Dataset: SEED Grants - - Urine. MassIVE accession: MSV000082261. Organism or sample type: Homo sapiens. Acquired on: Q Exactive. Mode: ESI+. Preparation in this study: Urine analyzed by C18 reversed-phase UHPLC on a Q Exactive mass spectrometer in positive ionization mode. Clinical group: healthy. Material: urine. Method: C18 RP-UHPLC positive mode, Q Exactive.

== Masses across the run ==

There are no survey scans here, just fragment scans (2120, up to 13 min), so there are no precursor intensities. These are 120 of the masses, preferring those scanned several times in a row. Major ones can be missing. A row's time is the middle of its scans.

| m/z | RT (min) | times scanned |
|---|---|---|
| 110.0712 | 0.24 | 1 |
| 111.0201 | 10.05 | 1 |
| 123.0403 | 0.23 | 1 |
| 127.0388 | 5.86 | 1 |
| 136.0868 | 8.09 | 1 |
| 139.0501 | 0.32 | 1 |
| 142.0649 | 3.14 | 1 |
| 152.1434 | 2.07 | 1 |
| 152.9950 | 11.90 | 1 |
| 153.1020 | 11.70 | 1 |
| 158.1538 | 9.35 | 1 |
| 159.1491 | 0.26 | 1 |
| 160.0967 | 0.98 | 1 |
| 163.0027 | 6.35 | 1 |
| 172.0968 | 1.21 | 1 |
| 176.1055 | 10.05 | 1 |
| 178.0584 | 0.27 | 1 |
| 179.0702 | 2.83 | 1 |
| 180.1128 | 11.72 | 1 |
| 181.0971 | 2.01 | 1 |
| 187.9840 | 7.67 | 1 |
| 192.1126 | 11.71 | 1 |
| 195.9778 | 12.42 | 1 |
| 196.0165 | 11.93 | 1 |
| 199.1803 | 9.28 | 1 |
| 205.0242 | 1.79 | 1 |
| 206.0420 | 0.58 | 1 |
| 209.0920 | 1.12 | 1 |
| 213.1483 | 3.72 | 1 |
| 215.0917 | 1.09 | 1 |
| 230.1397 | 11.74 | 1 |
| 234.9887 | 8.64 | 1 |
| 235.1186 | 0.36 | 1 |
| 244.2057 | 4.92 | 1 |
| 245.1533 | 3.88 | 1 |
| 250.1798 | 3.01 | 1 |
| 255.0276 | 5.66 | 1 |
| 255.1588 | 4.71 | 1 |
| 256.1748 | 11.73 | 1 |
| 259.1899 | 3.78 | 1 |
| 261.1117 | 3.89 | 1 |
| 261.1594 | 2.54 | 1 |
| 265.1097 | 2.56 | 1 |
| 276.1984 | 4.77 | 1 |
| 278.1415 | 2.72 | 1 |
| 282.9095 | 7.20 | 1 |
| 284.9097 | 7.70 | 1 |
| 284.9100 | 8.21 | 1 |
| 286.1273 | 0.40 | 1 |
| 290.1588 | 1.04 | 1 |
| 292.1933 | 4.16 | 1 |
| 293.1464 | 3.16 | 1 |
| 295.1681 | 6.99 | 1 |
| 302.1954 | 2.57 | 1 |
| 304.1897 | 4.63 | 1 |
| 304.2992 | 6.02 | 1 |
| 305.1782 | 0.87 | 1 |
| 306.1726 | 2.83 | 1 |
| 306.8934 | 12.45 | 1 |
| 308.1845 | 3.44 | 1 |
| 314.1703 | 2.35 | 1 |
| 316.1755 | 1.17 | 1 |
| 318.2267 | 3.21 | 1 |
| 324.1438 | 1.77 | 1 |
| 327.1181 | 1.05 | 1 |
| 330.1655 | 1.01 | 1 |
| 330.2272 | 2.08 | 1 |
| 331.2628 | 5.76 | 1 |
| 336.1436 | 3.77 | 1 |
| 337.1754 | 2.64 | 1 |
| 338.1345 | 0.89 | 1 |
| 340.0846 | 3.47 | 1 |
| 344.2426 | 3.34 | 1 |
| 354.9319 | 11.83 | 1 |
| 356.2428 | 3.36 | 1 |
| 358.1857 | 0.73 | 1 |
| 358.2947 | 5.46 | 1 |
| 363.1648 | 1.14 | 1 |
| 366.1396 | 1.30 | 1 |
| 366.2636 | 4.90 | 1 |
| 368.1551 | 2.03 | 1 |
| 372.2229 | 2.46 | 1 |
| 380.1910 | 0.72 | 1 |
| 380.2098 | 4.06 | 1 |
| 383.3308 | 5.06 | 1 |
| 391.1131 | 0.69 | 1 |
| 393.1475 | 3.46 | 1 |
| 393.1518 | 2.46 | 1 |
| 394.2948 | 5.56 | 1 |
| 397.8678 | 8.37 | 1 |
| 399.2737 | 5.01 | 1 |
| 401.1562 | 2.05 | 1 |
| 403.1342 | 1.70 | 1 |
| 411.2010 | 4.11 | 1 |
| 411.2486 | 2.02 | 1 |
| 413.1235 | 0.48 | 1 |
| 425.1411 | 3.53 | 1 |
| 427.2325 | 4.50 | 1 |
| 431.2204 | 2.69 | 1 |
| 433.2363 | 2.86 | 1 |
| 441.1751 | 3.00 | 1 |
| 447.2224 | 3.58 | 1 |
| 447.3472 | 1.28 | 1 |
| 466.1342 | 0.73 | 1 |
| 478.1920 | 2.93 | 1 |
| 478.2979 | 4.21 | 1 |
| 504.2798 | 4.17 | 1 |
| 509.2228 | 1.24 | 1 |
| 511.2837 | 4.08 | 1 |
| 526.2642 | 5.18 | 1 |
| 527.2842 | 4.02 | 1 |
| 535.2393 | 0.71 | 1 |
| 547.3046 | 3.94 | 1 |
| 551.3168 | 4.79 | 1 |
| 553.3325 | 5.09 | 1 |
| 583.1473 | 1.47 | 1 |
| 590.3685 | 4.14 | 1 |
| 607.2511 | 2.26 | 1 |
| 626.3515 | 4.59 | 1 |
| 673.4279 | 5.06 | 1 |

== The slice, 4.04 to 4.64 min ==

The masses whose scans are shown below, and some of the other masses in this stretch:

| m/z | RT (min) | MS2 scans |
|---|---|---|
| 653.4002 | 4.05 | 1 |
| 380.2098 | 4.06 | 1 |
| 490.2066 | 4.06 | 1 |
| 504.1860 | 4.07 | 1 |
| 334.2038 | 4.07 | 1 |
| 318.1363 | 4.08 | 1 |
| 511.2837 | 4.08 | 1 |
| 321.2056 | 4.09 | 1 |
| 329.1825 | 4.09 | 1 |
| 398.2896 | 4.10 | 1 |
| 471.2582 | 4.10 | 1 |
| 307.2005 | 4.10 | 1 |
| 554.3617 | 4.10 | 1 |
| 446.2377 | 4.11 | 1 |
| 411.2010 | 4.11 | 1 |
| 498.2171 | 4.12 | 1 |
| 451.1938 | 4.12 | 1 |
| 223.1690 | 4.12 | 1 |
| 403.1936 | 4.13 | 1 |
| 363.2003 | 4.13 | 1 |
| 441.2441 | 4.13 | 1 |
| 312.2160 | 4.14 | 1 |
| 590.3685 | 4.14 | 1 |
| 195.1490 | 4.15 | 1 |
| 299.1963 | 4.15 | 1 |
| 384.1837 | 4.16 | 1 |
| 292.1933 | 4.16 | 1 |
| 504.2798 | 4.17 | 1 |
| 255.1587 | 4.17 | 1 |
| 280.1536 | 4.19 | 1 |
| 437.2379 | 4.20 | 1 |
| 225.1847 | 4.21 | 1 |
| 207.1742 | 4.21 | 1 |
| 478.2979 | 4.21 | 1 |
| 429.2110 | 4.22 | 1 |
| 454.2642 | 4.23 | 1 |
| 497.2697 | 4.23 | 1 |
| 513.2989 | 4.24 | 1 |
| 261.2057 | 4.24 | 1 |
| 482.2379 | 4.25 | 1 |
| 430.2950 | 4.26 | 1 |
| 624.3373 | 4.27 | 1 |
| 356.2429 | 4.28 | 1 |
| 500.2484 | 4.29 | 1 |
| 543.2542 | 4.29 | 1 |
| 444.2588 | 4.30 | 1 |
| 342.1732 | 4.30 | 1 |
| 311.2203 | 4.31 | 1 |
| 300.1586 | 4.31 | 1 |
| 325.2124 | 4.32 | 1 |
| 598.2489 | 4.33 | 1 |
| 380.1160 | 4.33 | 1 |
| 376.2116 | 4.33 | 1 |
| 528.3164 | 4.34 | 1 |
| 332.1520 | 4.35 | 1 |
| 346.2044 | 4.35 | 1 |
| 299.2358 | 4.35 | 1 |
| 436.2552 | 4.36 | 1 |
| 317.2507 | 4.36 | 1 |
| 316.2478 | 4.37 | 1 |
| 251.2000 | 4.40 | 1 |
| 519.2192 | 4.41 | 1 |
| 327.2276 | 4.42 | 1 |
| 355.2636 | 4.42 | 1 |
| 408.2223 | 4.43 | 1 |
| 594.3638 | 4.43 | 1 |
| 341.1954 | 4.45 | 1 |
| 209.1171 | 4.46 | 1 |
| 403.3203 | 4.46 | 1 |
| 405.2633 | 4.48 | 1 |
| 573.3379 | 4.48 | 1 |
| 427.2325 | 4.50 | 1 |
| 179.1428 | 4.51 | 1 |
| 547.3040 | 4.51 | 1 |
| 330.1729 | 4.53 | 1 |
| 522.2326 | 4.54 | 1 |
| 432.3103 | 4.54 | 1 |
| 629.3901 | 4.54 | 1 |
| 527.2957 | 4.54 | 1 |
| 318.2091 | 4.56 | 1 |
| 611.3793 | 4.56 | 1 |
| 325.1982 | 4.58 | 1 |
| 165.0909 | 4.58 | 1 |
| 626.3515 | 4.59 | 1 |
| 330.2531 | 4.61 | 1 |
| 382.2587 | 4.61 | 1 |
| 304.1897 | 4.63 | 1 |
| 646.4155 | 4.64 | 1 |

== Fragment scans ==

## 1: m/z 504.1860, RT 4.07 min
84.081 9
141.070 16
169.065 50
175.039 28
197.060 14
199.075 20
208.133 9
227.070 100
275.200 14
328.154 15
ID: Neutral losses: C6H8O6 to 328.154. Formula candidates: C25H30NO10+, score 0.84. If C25H30NO10+: peaks explained: 328.154 C19H22NO4+, 227.070 C14H11O3+, 208.133 C12H18NO2+, 199.075 C13H11O2+, 197.060 C13H9O2+, 175.039 C10H7O3+, 169.065 C12H9O+, 141.070 C11H9+. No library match.

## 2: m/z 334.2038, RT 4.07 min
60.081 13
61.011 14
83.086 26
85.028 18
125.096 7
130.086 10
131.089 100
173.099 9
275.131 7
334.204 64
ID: Formula candidates: C16H32NO4S+, score 0.69. The first would be C16H31NO4S as [M+H]+. If C16H32NO4S+: fragments: 275.131 C13H23O4S+, 173.099 C9H17OS+, 131.089 C7H15S+, 130.086 C6H12NO2+, 125.096 C8H13O+, 85.028 C4H5O2+, 83.086 C6H11+, 61.011 C2H5S+, 60.081 C3H10N+. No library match.

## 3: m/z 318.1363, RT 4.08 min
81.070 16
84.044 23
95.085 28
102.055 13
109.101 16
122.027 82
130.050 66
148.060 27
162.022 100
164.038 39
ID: Ion formula probably C14H24NO5S+. Estimated probability 0.53.
Peak formulas, by exact mass:
- 164.038 C5H10NO3S+
- 162.022 C5H8NO3S+
- 148.060 C5H10NO4+
- 130.050 C5H8NO3+
- 122.027 C3H8NO2S+
- 109.101 C8H13+
- 102.055 C4H8NO2+
- 95.085 C7H11+
- 84.044 C4H6NO+
- 81.070 C6H9+

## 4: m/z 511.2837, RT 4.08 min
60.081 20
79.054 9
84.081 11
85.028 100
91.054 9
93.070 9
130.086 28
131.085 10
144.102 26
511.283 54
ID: By mass alone: 144.102 C7H14NO2+, 131.085 C10H11+, 130.086 C6H12NO2+, 93.070 C7H9+, 91.054 C7H7+, 85.028 C4H5O2+, 84.081 C5H10N+, 79.054 C6H7+, 60.081 C3H10N+. Often a marker: 85.028 (the acylcarnitine marker); isomers are possible. Formula candidates: C26H43N2O6S+, score 0.32. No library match.

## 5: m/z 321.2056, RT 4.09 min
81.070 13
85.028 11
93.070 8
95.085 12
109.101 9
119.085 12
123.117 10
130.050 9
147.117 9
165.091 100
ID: Formula C19H28O4, ion [M+H]+. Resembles 5'-Carboxy-alpha-chromanol (CC(CCCC1(C)CCc2c(C)c(O)c(C)c(C)c2O1)C(=O)O) but not peak for peak; possibly an isomer. Belongs to Benzopyrans.
Peak formulas, by exact mass:
- 165.091 C10H13O2+
- 147.117 C11H15+
- 123.117 C9H15+
- 119.085 C9H11+
- 109.101 C8H13+
- 95.085 C7H11+
- 93.070 C7H9+
- 81.070 C6H9+

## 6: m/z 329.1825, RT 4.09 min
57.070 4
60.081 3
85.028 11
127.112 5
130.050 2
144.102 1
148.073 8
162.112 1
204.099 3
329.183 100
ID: By mass alone: 162.112 C7H16NO3+, 144.102 C7H14NO2+, 130.050 C5H8NO3+, 127.112 C8H15O+, 85.028 C4H5O2+, 60.081 C3H10N+, 57.070 C4H9+. Often a marker: 85.028 (the acylcarnitine marker); isomers are possible. No confident formula. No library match.

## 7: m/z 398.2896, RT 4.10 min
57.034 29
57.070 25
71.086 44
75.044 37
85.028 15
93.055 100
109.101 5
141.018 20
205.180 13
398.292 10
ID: Ion formula C22H40NO5+; adduct and structure open. Estimated probability 0.99.
Peak formulas, by exact mass:
- 398.292 precursor
- 205.180 C11H25O3+
- 141.018 C6H5O4+
- 109.101 C8H13+
- 93.055 C3H9O3+
- 85.028 C4H5O2+
- 75.044 C3H7O2+
- 71.086 C5H11+
- 57.070 C4H9+
- 57.034 C3H5O+

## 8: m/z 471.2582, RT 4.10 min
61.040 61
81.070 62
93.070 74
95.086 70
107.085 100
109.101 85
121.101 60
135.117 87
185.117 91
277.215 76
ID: Ion formula probably C24H39O9+. Estimated probability 0.59.
Peak formulas, by exact mass:
- 277.215 C18H29O2+
- 185.117 C10H17O3+
- 135.117 C10H15+
- 121.101 C9H13+
- 109.101 C8H13+
- 107.085 C8H11+
- 95.086 C7H11+
- 93.070 C7H9+
- 81.070 C6H9+

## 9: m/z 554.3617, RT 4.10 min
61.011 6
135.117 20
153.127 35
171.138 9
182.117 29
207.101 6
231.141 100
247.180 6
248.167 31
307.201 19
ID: By mass alone: 171.138 C10H19O2+, 153.127 C10H17O+, 135.117 C10H15+. Formula candidates: C29H52N3O5S+, score 0.08. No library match.

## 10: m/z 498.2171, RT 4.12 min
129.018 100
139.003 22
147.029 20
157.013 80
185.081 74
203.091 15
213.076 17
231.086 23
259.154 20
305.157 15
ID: Ion C20H36NO13+, likely [M+NH4]+ of C20H32O13; structure open. Estimated probability 0.99.
Peak formulas, by exact mass:
- 259.154 C13H23O5+
- 231.086 C10H15O6+
- 213.076 C10H13O5+
- 203.091 C9H15O5+
- 185.081 C9H13O4+
- 157.013 C6H5O5+
- 147.029 C5H7O5+
- 129.018 C5H5O4+

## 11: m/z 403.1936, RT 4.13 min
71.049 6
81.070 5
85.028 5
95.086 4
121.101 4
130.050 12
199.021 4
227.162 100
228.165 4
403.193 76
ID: Ion C17H32NaO9+, likely [M+Na]+ of C17H32O9; structure open. Estimated probability 0.94.
Peak formulas, by exact mass:
- 403.193 precursor
- 227.162 C11H24NaO3+
- 95.086 C7H11+
- 85.028 C4H5O2+
- 81.070 C6H9+
- 71.049 C4H7O+

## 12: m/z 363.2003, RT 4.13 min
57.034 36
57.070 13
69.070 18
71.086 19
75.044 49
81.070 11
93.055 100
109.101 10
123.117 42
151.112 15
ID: Ion C17H31O8+, likely [M+H]+ of C17H30O8; structure open. Estimated probability 0.92.
Chance of each structure for C17H30O8 [M+H]+:
- Glyceryl octyl ascorbic acid, CCCCCCCCOC1=C(OCC(O)CO)C(C(O)CO)OC1=O, p=0.06
- CCCCCCCCOC1=C(OCC(O)CO)C(=O)OC1C(O)CO, p=0.05
- none of these, p=0.89
Peak formulas, by exact mass:
- 151.112 C10H15O+
- 123.117 C9H15+
- 109.101 C8H13+
- 93.055 C3H9O3+
- 81.070 C6H9+
- 75.044 C3H7O2+
- 71.086 C5H11+
- 69.070 C5H9+
- 57.070 C4H9+
- 57.034 C3H5O+

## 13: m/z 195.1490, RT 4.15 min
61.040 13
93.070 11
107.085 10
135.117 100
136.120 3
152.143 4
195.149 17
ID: Ion formula C11H19N2O+; adduct and structure open. Estimated probability 1.00.
Peak formulas, by exact mass:
- 195.149 precursor
- 135.117 C10H15+
- 107.085 C8H11+
- 93.070 C7H9+

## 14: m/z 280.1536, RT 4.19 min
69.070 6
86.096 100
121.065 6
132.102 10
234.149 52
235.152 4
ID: Ion formula C15H22NO4+; adduct and structure open. Estimated probability 1.00. Class: Carboxylic acids and derivatives.
Peak formulas, by exact mass:
- 234.149 C14H20NO2+
- 132.102 C6H14NO2+
- 121.065 C8H9O+
- 86.096 C5H12N+
- 69.070 C5H9+

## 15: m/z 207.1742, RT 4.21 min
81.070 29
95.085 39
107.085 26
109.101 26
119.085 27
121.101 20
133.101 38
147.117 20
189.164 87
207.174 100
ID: Ion formula C14H23O+; adduct and structure open. Estimated probability 1.00.
Peak formulas, by exact mass:
- 207.174 precursor
- 189.164 C14H21+
- 147.117 C11H15+
- 133.101 C10H13+
- 121.101 C9H13+
- 119.085 C9H11+
- 109.101 C8H13+
- 107.085 C8H11+
- 95.085 C7H11+
- 81.070 C6H9+

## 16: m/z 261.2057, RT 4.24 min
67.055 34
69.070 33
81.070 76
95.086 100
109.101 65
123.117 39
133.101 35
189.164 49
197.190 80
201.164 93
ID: Ion C14H29O4+, likely [M+H]+ of C14H28O4; structure open. Estimated probability 0.98.
Chance of each structure for C14H28O4 [M+H]+:
- 2,14-dihydroxytetradecanoic acid, O=C(O)C(O)CCCCCCCCCCCCO, p=0.43
- none of these, p=0.57
Peak formulas, by exact mass:
- 197.190 C13H25O+
- 189.164 C14H21+
- 133.101 C10H13+
- 123.117 C9H15+
- 109.101 C8H13+
- 95.086 C7H11+
- 81.070 C6H9+
- 69.070 C5H9+
- 67.055 C5H7+

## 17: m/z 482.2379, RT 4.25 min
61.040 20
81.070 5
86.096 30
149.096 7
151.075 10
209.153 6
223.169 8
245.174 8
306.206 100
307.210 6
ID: Ion formula C24H36NO9+; adduct and structure open. This ion alone may not settle the call. Estimated probability 0.94.
Peak formulas, by exact mass:
- 306.206 C18H28NO3+
- 245.174 C13H25O4+
- 223.169 C14H23O2+
- 209.153 C13H21O2+
- 151.075 C9H11O2+
- 149.096 C10H13O+
- 86.096 C5H12N+
- 81.070 C6H9+

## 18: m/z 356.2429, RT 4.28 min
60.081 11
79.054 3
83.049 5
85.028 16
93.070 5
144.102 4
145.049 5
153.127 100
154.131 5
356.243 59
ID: Ion formula probably C19H34NO5+. Estimated probability 0.82.
Peak formulas, by exact mass:
- 356.243 precursor
- 153.127 C10H17O+
- 145.049 C6H9O4+
- 93.070 C7H9+
- 85.028 C4H5O2+
- 83.049 C5H7O+
- 60.081 C3H10N+

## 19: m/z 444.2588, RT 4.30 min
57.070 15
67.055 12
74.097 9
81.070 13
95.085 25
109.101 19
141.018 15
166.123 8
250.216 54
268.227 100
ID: Ion formula C22H38NO8+; adduct and structure open. Estimated probability 0.94.
Peak formulas, by exact mass:
- 268.227 C16H30NO2+
- 250.216 C16H28NO+
- 166.123 C10H16NO+
- 141.018 C6H5O4+
- 109.101 C8H13+
- 95.085 C7H11+
- 81.070 C6H9+
- 74.097 C4H12N+
- 67.055 C5H7+
- 57.070 C4H9+

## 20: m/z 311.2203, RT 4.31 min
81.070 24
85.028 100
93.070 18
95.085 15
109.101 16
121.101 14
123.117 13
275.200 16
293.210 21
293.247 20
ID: Ion formula C18H31O4+; adduct and structure open. Estimated probability 0.99.
Peak formulas, by exact mass:
- 293.210 C18H29O3+
- 275.200 C18H27O2+
- 123.117 C9H15+
- 121.101 C9H13+
- 109.101 C8H13+
- 95.085 C7H11+
- 93.070 C7H9+
- 85.028 C4H5O2+
- 81.070 C6H9+

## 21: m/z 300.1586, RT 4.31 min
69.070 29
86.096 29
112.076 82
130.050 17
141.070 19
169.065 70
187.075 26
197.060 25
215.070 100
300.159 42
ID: Ion C18H22NO3+, likely [M+H]+ of C18H21NO3; structure open. Estimated probability 0.97.
Chance of each structure for C18H21NO3 [M+H]+:
- O=C(C=CC=CC=Cc1ccc(O)c(O)c1)N1CCCCC1, p=0.45
- O=C(CC=CC=Cc1ccc2c(c1)OCO2)N1CCCCC1, p=0.09
- none of these, p=0.46
Peak formulas, by exact mass:
- 300.159 precursor
- 215.070 C13H11O3+
- 197.060 C13H9O2+
- 187.075 C12H11O2+
- 169.065 C12H9O+
- 141.070 C11H9+
- 130.050 C5H8NO3+
- 112.076 C6H10NO+
- 86.096 C5H12N+
- 69.070 C5H9+

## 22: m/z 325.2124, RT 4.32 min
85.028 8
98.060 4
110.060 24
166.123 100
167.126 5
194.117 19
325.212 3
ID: Ion C17H29N2O4+, likely [M+H]+ of C17H28N2O4; structure open. Estimated probability 0.94. Class: Carboxylic acids and derivatives.
Peak formulas, by exact mass:
- 325.212 precursor
- 194.117 C11H16NO2+
- 166.123 C10H16NO+
- 110.060 C6H8NO+
- 98.060 C5H8NO+
- 85.028 C4H5O2+

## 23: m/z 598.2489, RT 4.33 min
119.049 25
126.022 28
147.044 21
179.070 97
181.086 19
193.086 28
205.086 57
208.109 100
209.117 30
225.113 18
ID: Ion C28H40NO13+, likely [M+NH4]+ of C28H36O13; structure open. Estimated probability 0.81.
Peak formulas, by exact mass:
- 225.113 C12H17O4+
- 209.117 C12H17O3+
- 208.109 C12H16O3+•
- 205.086 C12H13O3+
- 193.086 C11H13O3+
- 181.086 C10H13O3+
- 179.070 C10H11O3+
- 147.044 C9H7O2+
- 119.049 C8H7O+

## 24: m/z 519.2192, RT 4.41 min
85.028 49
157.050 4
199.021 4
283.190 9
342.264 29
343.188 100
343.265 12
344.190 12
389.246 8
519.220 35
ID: Ion C25H36NaO10+, likely [M+Na]+ of C25H36O10; structure open. Estimated probability 0.98.
Chance of each structure for C25H36O10 [M+Na]+:
- alpha-CMBHC glucuronide, Cc1c(C)c2c(c(C)c1OC1OC(C(=O)O)C(O)C(O)C1O)CCC(C)(CCCC(C)C(=O)O)O2, p=0.10
- none of these, p=0.90
Peak formulas, by exact mass:
- 519.220 precursor
- 343.188 C19H28NaO4+
- 283.190 C16H27O4+
- 199.021 C6H8NaO6+
- 157.050 C7H9O4+
- 85.028 C4H5O2+

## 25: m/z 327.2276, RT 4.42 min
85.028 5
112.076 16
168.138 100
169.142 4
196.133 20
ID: Ion formula probably C17H31N2O4+. Estimated probability 0.70. Class: Carboxylic acids and derivatives.
Peak formulas, by exact mass:
- 196.133 C11H18NO2+
- 168.138 C10H18NO+
- 112.076 C6H10NO+
- 85.028 C4H5O2+

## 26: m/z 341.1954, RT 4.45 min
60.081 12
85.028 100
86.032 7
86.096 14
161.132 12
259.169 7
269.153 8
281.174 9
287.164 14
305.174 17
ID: Precursor ion composition C18H29O6+; no structure assigned.
Peak formulas, by exact mass:
- 305.174 C18H25O4+
- 287.164 C18H23O3+
- 281.174 C16H25O4+
- 269.153 C18H21O2+
- 259.169 C17H23O2+
- 161.132 C12H17+
- 85.028 C4H5O2+

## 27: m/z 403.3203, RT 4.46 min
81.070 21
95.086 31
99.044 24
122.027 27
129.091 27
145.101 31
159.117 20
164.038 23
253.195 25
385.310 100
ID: Ion formula C26H43O3+; adduct and structure open. Estimated probability 1.00. Class: Steroids and steroid derivatives.
Peak formulas, by exact mass:
- 385.310 C26H41O2+
- 159.117 C12H15+
- 145.101 C11H13+
- 129.091 C7H13O2+
- 99.044 C5H7O2+
- 95.086 C7H11+
- 81.070 C6H9+

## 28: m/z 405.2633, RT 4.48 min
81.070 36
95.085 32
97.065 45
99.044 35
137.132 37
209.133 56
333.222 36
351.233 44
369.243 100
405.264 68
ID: Ion formula C24H37O5+; adduct and structure open. Estimated probability 1.00. Class: Steroids and steroid derivatives.
Peak formulas, by exact mass:
- 405.264 precursor
- 369.243 C24H33O3+
- 351.233 C24H31O2+
- 333.222 C24H29O+
- 209.133 C16H17+
- 137.132 C10H17+
- 99.044 C5H7O2+
- 97.065 C6H9O+
- 95.085 C7H11+
- 81.070 C6H9+

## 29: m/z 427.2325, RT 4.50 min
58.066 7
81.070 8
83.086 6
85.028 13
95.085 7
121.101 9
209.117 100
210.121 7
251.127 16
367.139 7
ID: Ion formula probably C22H35O8+. This ion alone may not settle the call. Estimated probability 0.51.
Peak formulas, by exact mass:
- 251.127 C14H19O4+
- 209.117 C12H17O3+
- 121.101 C9H13+
- 95.085 C7H11+
- 85.028 C4H5O2+
- 83.086 C6H11+
- 81.070 C6H9+

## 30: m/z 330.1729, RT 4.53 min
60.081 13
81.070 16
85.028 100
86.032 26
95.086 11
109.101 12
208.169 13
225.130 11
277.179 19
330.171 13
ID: Ion formula probably C16H28NO4S+. Estimated probability 0.59.
Peak formulas, by exact mass:
- 330.171 precursor
- 225.130 C13H21OS+
- 208.169 C13H22NO+
- 109.101 C8H13+
- 95.086 C7H11+
- 85.028 C4H5O2+
- 81.070 C6H9+
- 60.081 C3H10N+

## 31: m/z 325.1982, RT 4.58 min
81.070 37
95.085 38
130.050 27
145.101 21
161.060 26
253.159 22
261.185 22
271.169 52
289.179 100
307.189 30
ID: Neutral losses: H2O to 307.189. By mass alone: 145.101 C11H13+, 95.085 C7H11+, 81.070 C6H9+. No confident formula. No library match.

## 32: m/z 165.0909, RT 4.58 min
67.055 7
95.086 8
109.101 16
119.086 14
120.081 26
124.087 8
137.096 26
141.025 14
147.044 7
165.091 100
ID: Neutral losses: CO to 137.096, CH2O2 to 119.086. By mass alone: 137.096 C9H13O+, 124.087 C6H10N3+, 120.081 C8H10N+, 119.086 C9H11+, 109.101 C8H13+, 95.086 C7H11+, 67.055 C5H7+. Often a marker: 120.081 (phenylalanine immonium); isomers are possible. No confident formula. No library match.

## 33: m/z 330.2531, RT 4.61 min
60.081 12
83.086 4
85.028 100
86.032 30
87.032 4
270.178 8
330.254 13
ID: By mass alone: 85.028 C4H5O2+, 60.081 C3H10N+. Often a marker: 85.028 (the acylcarnitine marker); isomers are possible. No confident formula. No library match.

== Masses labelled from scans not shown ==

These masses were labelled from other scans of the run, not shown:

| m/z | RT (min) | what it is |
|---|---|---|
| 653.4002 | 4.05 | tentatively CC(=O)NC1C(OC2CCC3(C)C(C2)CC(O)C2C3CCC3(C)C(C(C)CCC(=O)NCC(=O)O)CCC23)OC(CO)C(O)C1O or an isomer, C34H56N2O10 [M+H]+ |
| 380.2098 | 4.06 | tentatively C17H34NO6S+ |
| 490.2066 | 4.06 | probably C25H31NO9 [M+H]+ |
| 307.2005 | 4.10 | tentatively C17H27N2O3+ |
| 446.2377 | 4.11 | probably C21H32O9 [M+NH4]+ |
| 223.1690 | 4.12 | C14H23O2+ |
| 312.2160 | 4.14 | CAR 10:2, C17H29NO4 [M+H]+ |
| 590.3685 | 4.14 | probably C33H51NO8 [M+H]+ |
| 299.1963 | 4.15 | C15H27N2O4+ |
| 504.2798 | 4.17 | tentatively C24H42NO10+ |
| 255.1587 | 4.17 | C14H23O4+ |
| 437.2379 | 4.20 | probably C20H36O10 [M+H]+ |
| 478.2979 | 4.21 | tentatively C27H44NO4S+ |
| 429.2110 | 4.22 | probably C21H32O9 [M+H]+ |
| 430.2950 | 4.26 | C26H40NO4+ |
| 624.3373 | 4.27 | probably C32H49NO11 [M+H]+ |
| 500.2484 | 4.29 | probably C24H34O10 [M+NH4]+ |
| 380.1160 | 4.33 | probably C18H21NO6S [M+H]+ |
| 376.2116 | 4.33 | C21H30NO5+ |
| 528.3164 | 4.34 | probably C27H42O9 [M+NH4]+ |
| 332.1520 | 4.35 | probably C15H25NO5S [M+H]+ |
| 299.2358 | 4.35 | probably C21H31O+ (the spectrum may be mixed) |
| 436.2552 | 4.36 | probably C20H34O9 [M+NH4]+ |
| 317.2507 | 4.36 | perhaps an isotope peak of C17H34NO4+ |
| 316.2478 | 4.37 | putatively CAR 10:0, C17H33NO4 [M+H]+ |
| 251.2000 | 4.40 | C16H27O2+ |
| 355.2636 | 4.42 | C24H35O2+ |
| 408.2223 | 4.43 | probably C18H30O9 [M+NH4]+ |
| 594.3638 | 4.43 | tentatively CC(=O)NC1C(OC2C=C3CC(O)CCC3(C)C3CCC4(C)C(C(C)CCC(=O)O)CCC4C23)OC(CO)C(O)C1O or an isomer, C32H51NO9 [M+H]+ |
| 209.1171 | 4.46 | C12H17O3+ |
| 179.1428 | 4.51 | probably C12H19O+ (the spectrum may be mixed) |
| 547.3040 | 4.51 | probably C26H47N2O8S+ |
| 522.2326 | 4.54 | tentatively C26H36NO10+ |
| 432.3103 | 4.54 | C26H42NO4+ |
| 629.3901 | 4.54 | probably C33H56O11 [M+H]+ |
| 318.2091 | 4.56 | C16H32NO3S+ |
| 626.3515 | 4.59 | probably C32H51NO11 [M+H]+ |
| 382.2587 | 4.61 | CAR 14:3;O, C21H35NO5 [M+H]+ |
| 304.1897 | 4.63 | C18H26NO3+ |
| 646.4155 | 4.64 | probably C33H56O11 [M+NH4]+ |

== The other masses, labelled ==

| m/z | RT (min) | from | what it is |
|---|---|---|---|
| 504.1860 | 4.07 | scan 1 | unlabelled |
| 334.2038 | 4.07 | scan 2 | unlabelled |
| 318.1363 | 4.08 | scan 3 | tentatively C14H24NO5S+ |
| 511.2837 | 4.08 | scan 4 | unlabelled |
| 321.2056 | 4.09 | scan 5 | tentatively 5'-Carboxy-alpha-chromanol or an isomer, C19H28O4 [M+H]+ |
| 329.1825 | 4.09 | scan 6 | unlabelled |
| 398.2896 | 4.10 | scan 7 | C22H40NO5+ |
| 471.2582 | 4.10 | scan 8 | tentatively C24H39O9+ |
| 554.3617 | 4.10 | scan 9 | unlabelled |
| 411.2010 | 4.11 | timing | probably [M+H-H2O]+ of the molecule that gives 446.2377 (C21H32O9) |
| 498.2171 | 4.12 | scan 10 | probably C20H32O13 [M+NH4]+ |
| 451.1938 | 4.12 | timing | probably [M+Na]+ of the molecule that gives 446.2377 (C21H32O9) |
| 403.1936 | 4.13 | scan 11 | probably C17H32O9 [M+Na]+ |
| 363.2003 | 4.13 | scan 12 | probably C17H30O8 [M+H]+ |
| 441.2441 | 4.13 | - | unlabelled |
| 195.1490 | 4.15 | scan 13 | C11H19N2O+ |
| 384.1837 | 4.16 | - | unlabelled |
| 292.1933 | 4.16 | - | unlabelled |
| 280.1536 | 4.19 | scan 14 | C15H22NO4+ |
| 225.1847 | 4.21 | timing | probably [M+H-2H2O]+ of the molecule that gives 261.2057 (C14H28O4) |
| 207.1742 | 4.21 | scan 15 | C14H23O+ |
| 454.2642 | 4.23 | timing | probably [M+NH4]+ of the molecule that gives 437.2379 (C20H36O10) |
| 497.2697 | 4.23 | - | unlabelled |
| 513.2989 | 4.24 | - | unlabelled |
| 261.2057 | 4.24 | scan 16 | probably C14H28O4 [M+H]+ |
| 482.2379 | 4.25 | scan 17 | probably C24H36NO9+ |
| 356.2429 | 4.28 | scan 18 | tentatively C19H34NO5+ |
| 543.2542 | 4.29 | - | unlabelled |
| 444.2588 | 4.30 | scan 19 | C22H38NO8+ |
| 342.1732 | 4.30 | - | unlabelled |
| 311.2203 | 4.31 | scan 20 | C18H31O4+ |
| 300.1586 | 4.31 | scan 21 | probably C18H21NO3 [M+H]+ |
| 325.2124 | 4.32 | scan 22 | probably C17H28N2O4 [M+H]+ |
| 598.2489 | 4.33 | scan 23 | probably C28H36O13 [M+NH4]+ |
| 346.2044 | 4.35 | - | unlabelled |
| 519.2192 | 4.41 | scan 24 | probably C25H36O10 [M+Na]+ |
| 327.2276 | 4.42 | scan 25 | tentatively C17H31N2O4+ |
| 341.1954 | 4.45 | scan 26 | C18H29O6+ |
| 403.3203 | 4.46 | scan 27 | C26H43O3+ |
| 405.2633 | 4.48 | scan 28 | C24H37O5+ |
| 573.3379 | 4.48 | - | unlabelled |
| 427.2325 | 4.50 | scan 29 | tentatively C22H35O8+ |
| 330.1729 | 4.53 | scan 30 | tentatively C16H28NO4S+ |
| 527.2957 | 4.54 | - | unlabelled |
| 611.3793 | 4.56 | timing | probably [M+H-H2O]+ of the molecule that gives 629.3901 (C33H56O11) |
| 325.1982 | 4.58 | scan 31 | unlabelled |
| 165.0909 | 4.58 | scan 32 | unlabelled |
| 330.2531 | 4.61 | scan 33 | unlabelled |

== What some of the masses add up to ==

- At 4.11 min, 3 masses probably come from one molecule, C21H32O9: 446.2377 [M+NH4]+, 451.1938 [M+Na]+ and 411.2010 [M+H-H2O]+.
- At 4.20 min, 2 masses probably come from one molecule, C20H36O10: 437.2379 [M+H]+ and 454.2642 [M+NH4]+.
- At 4.24 min, 2 masses probably come from one molecule, C14H28O4: 261.2057 [M+H]+ and 225.1847 [M+H-2H2O]+.
- At 4.54 min, 2 masses probably come from one molecule, C33H56O11: 629.3901 [M+H]+ and 611.3793 [M+H-H2O]+.